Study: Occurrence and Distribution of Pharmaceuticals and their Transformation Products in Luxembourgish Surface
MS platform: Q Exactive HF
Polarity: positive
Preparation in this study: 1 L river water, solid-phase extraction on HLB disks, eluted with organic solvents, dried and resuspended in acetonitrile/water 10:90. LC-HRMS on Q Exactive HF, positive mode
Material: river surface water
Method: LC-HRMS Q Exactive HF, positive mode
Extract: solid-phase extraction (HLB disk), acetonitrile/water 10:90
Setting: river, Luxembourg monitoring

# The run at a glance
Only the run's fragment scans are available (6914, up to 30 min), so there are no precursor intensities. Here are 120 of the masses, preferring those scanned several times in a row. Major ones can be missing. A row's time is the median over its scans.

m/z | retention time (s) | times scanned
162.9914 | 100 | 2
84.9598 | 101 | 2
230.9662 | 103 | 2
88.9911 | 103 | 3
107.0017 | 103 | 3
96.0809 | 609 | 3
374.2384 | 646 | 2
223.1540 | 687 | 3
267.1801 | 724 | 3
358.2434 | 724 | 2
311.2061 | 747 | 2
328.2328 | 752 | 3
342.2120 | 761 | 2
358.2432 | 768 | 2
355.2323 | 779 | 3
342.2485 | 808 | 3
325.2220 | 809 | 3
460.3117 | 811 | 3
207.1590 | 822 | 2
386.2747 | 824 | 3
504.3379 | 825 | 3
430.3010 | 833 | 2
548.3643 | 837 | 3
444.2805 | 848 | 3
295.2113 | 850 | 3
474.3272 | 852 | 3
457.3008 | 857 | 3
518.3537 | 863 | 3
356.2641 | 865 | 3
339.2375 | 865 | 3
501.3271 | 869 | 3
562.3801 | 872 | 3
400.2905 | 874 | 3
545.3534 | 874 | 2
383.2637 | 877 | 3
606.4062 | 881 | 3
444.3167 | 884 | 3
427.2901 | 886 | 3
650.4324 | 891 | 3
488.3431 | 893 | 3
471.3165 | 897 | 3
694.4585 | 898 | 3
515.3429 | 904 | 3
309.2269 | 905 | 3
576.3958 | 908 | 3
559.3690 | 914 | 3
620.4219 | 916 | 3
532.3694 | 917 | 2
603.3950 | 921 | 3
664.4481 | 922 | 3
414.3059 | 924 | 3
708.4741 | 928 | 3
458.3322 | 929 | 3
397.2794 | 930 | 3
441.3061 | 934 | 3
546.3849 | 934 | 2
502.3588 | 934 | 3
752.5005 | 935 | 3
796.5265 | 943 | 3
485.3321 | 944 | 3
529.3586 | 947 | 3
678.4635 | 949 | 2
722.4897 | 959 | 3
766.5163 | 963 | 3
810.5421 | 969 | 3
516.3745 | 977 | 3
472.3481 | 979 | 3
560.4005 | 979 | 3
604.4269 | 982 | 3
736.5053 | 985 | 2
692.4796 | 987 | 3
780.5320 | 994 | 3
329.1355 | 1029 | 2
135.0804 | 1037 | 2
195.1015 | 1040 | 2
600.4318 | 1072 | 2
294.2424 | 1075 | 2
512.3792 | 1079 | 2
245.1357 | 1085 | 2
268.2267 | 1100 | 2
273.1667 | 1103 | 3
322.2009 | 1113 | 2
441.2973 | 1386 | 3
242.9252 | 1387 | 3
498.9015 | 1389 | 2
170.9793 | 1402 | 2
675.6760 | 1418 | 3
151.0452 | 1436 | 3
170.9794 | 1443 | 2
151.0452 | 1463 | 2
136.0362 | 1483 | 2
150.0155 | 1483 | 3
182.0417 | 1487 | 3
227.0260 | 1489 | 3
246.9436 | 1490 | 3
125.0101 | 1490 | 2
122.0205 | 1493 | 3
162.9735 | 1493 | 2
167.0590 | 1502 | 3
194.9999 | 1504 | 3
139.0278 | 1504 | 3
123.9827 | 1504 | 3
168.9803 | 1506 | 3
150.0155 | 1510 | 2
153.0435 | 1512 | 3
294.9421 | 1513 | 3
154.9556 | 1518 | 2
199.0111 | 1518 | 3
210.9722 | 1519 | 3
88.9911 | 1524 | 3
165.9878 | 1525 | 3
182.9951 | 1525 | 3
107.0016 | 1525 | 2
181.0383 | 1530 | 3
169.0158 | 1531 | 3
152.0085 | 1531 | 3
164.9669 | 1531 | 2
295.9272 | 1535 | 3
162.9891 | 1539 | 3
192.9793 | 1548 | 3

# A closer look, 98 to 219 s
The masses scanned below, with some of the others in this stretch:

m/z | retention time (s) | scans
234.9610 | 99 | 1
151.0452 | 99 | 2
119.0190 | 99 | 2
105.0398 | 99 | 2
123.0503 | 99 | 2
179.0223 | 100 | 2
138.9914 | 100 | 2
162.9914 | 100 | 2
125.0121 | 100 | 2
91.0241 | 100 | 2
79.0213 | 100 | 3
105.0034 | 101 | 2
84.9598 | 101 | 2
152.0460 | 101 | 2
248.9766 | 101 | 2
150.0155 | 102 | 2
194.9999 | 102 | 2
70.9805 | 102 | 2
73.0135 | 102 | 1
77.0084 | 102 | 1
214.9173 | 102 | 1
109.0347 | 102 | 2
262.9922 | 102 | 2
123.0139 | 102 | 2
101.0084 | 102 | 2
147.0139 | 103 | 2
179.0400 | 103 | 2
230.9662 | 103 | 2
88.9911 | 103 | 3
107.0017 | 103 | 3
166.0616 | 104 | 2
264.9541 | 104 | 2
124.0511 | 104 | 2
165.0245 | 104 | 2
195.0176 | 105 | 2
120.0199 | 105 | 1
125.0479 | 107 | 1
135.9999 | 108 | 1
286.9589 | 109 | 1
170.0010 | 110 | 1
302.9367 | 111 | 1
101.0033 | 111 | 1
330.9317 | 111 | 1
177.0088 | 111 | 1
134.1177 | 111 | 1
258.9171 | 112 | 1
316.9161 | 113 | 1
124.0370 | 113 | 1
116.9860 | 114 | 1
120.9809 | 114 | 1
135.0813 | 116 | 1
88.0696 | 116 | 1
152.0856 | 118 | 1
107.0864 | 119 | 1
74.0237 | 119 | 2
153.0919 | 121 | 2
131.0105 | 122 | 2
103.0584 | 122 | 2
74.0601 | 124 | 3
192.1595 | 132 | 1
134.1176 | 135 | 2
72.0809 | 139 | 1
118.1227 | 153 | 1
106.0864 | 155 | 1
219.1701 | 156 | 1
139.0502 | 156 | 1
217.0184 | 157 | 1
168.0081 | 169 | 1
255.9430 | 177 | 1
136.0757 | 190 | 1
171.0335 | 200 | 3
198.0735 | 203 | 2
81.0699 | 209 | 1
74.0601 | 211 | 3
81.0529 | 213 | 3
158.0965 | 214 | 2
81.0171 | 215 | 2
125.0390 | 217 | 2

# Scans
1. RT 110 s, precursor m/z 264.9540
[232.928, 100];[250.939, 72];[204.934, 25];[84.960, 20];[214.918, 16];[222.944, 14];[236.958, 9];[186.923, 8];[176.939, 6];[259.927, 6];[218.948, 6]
Likely inorganic or metal-containing ion. Estimated probability 0.80.

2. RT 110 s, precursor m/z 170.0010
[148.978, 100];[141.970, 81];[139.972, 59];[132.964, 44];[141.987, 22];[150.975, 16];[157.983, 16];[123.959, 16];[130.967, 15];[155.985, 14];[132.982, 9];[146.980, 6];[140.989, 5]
Likely inorganic or metal-containing ion. Estimated probability 0.80.

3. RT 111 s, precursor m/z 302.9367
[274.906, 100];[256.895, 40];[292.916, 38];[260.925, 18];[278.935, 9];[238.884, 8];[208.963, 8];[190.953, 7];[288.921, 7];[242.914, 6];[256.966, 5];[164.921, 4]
Likely inorganic or metal-containing ion. Estimated probability 0.80.

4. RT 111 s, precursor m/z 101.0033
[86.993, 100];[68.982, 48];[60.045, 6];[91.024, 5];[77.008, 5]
The ion is C2H6NaOS+. Another ion of the same compound would help confirm this. Some main peaks are unassigned, so the spectrum may be mixed.

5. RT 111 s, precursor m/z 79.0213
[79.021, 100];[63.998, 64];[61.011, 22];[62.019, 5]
C2H6OS, seen as [M+H]+; assigned to Dimethyl sulfoxide, C[S+](C)[O-]. Estimated probability 0.90.
Ranked candidates for C2H6OS [M+H]+: 0.90 Dimethyl sulfoxide, C[S+](C)[O-]; 0.10 other
Peak assignments: m/z 61.011 C2H5S+ (H2O lost); m/z 79.021 C2H7OS+ precursor

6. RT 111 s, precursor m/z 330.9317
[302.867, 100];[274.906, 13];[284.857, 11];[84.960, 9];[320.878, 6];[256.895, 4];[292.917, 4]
Likely inorganic or metal-containing ion. Estimated probability 0.80.

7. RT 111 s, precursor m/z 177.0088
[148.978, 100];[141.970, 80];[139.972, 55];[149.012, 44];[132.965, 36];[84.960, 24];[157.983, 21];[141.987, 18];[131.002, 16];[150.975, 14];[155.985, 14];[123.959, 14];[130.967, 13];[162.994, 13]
Likely inorganic or metal-containing ion. Estimated probability 0.80.

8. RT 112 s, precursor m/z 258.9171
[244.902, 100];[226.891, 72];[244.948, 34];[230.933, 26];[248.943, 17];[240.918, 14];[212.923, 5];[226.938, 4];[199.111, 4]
Likely inorganic or metal-containing ion. Estimated probability 0.80.

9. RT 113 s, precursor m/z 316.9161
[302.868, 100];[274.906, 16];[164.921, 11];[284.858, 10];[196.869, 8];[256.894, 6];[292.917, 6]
Likely inorganic or metal-containing ion. Estimated probability 0.65.

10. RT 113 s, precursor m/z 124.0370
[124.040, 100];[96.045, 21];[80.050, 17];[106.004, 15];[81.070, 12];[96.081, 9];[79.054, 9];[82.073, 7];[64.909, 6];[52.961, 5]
No formula scored well. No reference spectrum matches.

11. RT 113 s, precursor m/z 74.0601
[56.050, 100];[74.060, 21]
C3H8NO+; most likely C3H7NO as [M+H]+. No structure assigned. A better scan would help confirm this. Estimated probability 0.89.
Ranked candidates for C3H7NO [M+H]+: 0.37 Aminoacetone, CC(=O)CN; 0.06 Acetone oxime, CC(C)=NO; 0.03 N-Methylacetamide, CNC(C)=O; 0.03 3-Aminopropanal, NCCC=O; 0.51 other
Peak assignments: m/z 56.050 C3H6N+ (H2O lost); m/z 74.060 C3H8NO+ precursor

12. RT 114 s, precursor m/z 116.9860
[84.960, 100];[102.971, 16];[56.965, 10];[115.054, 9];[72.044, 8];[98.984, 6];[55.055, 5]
Likely inorganic or metal-containing ion. A better scan would help confirm this. Estimated probability 0.78.

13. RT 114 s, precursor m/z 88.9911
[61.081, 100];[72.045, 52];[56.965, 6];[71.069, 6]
Likely inorganic or metal-containing ion. A better scan would help confirm this. Estimated probability 0.75.

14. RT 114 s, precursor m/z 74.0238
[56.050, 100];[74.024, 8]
The ion is C2H4NO2+. May be an in-source fragment. Some main peaks are unassigned, so the spectrum may be mixed.

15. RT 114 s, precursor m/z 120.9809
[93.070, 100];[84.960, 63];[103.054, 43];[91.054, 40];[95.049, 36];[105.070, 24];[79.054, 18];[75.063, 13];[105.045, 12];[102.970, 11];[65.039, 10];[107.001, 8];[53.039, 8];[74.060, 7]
Likely inorganic or metal-containing ion. A better scan would help confirm this. Estimated probability 0.77.

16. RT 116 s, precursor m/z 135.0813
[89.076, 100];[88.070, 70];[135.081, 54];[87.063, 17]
Best ion formula, uncertain: C9H11O+. A better scan would help confirm this.

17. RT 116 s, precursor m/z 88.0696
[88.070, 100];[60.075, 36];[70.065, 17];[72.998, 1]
Precursor loses CO to 60.075. No formula scored well. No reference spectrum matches.

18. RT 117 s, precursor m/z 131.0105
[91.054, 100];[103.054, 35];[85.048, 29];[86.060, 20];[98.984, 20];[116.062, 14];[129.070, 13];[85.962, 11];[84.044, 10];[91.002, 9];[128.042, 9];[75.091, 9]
Precursor loses CH4O to 98.984. No formula scored well. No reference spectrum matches.

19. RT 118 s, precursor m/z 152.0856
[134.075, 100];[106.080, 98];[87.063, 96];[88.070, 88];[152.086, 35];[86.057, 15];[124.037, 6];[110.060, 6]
Precursor loses H2O to 134.075, CH2O2 to 106.080, CH2O2 + H2O to 88.070. No formula scored well. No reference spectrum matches.

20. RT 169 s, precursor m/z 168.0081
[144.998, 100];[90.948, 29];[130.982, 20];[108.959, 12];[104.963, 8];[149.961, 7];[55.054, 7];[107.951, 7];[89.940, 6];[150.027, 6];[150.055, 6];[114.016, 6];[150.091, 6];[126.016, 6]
Likely inorganic or metal-containing ion. Estimated probability 0.80.

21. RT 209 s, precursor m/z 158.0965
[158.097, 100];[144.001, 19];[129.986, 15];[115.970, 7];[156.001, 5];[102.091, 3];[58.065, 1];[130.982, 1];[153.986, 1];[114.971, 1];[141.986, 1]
Best ion formula, uncertain: C11H12N+. The call may need more than this one scan.

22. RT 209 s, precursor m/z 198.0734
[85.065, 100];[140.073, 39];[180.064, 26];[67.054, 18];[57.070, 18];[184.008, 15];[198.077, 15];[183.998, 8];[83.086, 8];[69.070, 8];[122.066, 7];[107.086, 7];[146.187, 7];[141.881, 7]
Best ion formula, uncertain: C7H13NNaO4+. Estimated probability 0.63.
Peak assignments: m/z 57.070 C4H9+; m/z 67.054 C5H7+; m/z 69.070 C5H9+; m/z 83.086 C6H11+; m/z 85.065 C5H9O+; m/z 180.064 C7H11NNaO3+ (H2O lost)

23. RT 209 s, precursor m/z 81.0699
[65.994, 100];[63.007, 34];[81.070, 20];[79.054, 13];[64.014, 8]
The ion is C6H9+. May be an in-source fragment.

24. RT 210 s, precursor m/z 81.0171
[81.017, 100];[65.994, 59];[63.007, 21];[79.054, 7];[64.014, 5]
Precursor loses H2O to 63.007. No formula scored well. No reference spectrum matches.

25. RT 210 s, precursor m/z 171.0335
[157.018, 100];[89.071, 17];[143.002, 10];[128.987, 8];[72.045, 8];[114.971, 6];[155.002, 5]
Probably not a sample metabolite as such: calcium adduct ion, CaC7H10NNa+. Estimated probability 0.72.

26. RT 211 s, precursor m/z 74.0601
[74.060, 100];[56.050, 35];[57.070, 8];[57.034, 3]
C3H8NO+; most likely C3H7NO as [M+H]+. No structure assigned. Estimated probability 0.92.
Ranked candidates for C3H7NO [M+H]+: 0.51 Aminoacetone, CC(=O)CN; 0.49 other
Peak assignments: m/z 56.050 C3H6N+ (H2O lost); m/z 57.034 C3H5O+ (NH3 lost); m/z 74.060 C3H8NO+ precursor

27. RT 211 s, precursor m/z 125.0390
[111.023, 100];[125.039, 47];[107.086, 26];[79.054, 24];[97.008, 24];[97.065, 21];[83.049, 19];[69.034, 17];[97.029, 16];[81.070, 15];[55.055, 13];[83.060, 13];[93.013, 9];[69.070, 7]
Precursor loses C2H4 to 97.008. No formula scored well. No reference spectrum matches.

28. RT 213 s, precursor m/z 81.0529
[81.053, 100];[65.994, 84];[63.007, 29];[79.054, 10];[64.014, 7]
Best ion formula, uncertain: C5H6N+. The selected precursor is its M+1 isotope peak.

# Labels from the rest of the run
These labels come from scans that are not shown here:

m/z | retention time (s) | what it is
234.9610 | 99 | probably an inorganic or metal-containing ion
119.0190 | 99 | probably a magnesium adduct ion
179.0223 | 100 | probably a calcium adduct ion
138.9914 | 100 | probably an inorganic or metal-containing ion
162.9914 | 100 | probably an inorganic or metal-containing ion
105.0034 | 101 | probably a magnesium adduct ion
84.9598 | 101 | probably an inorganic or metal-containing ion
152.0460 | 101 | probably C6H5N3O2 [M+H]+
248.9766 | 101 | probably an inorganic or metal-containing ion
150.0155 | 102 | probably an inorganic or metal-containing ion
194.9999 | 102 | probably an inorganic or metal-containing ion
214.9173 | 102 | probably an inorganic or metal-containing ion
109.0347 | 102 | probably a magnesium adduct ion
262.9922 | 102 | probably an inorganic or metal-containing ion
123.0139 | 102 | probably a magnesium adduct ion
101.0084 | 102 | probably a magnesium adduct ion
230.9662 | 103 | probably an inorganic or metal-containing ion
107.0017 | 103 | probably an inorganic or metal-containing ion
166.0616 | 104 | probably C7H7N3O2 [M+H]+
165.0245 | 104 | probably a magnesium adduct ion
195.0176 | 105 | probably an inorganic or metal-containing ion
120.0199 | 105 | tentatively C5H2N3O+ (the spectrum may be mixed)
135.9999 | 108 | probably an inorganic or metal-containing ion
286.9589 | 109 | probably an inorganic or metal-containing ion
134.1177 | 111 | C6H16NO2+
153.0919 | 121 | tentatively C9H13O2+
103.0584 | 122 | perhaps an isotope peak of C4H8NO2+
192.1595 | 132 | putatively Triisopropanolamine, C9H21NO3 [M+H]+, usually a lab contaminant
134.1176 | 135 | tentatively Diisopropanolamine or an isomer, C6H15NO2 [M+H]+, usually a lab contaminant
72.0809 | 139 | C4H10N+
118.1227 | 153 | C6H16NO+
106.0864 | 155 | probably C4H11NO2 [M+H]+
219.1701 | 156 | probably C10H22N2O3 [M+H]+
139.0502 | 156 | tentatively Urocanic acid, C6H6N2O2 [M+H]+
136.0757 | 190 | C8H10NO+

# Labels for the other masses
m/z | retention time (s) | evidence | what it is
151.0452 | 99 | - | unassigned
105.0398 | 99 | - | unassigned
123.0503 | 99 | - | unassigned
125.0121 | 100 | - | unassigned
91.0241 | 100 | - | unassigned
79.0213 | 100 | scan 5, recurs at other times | Dimethyl sulfoxide, C2H6OS [M+H]+, usually a lab contaminant (perhaps background, or a peak's tail)
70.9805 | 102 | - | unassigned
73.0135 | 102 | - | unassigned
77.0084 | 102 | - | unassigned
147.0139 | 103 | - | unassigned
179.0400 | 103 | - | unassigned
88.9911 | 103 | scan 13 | probably an inorganic or metal-containing ion
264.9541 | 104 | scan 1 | probably an inorganic or metal-containing ion
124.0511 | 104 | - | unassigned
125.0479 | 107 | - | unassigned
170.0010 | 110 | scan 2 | probably an inorganic or metal-containing ion
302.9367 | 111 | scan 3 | probably an inorganic or metal-containing ion
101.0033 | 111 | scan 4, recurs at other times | probably C2H6NaOS+ (the spectrum may be mixed) (perhaps background, or a peak's tail)
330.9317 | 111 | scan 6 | probably an inorganic or metal-containing ion
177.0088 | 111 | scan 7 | probably an inorganic or metal-containing ion
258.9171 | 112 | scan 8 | probably an inorganic or metal-containing ion
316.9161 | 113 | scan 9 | probably an inorganic or metal-containing ion
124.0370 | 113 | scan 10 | unassigned
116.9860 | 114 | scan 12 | probably an inorganic or metal-containing ion
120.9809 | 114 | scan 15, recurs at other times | probably an inorganic or metal-containing ion (perhaps background, or a peak's tail)
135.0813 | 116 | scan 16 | tentatively C9H11O+
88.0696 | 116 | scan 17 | unassigned
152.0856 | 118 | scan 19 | unassigned
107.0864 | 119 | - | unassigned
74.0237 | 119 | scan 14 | probably C2H4NO2+ (the spectrum may be mixed)
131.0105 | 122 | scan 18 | unassigned
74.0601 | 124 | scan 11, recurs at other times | probably C3H7NO [M+H]+ (perhaps background, or a peak's tail)
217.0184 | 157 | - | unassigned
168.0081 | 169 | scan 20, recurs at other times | probably an inorganic or metal-containing ion (perhaps background, or a peak's tail)
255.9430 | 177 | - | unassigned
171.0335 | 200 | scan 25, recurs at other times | probably a calcium adduct ion (perhaps background, or a peak's tail)
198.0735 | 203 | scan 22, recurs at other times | tentatively C7H13NNaO4+ (perhaps background, or a peak's tail)
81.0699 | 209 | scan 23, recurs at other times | probably C6H9+ (perhaps background, or a peak's tail)
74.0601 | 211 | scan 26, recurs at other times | probably C3H7NO [M+H]+ (perhaps background, or a peak's tail)
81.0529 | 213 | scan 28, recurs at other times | perhaps an isotope peak of C5H6N+ (perhaps background, or a peak's tail)
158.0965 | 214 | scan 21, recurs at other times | tentatively C11H12N+ (perhaps background, or a peak's tail)
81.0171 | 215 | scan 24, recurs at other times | unassigned (perhaps background, or a peak's tail)
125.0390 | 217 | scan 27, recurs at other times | unassigned (perhaps background, or a peak's tail)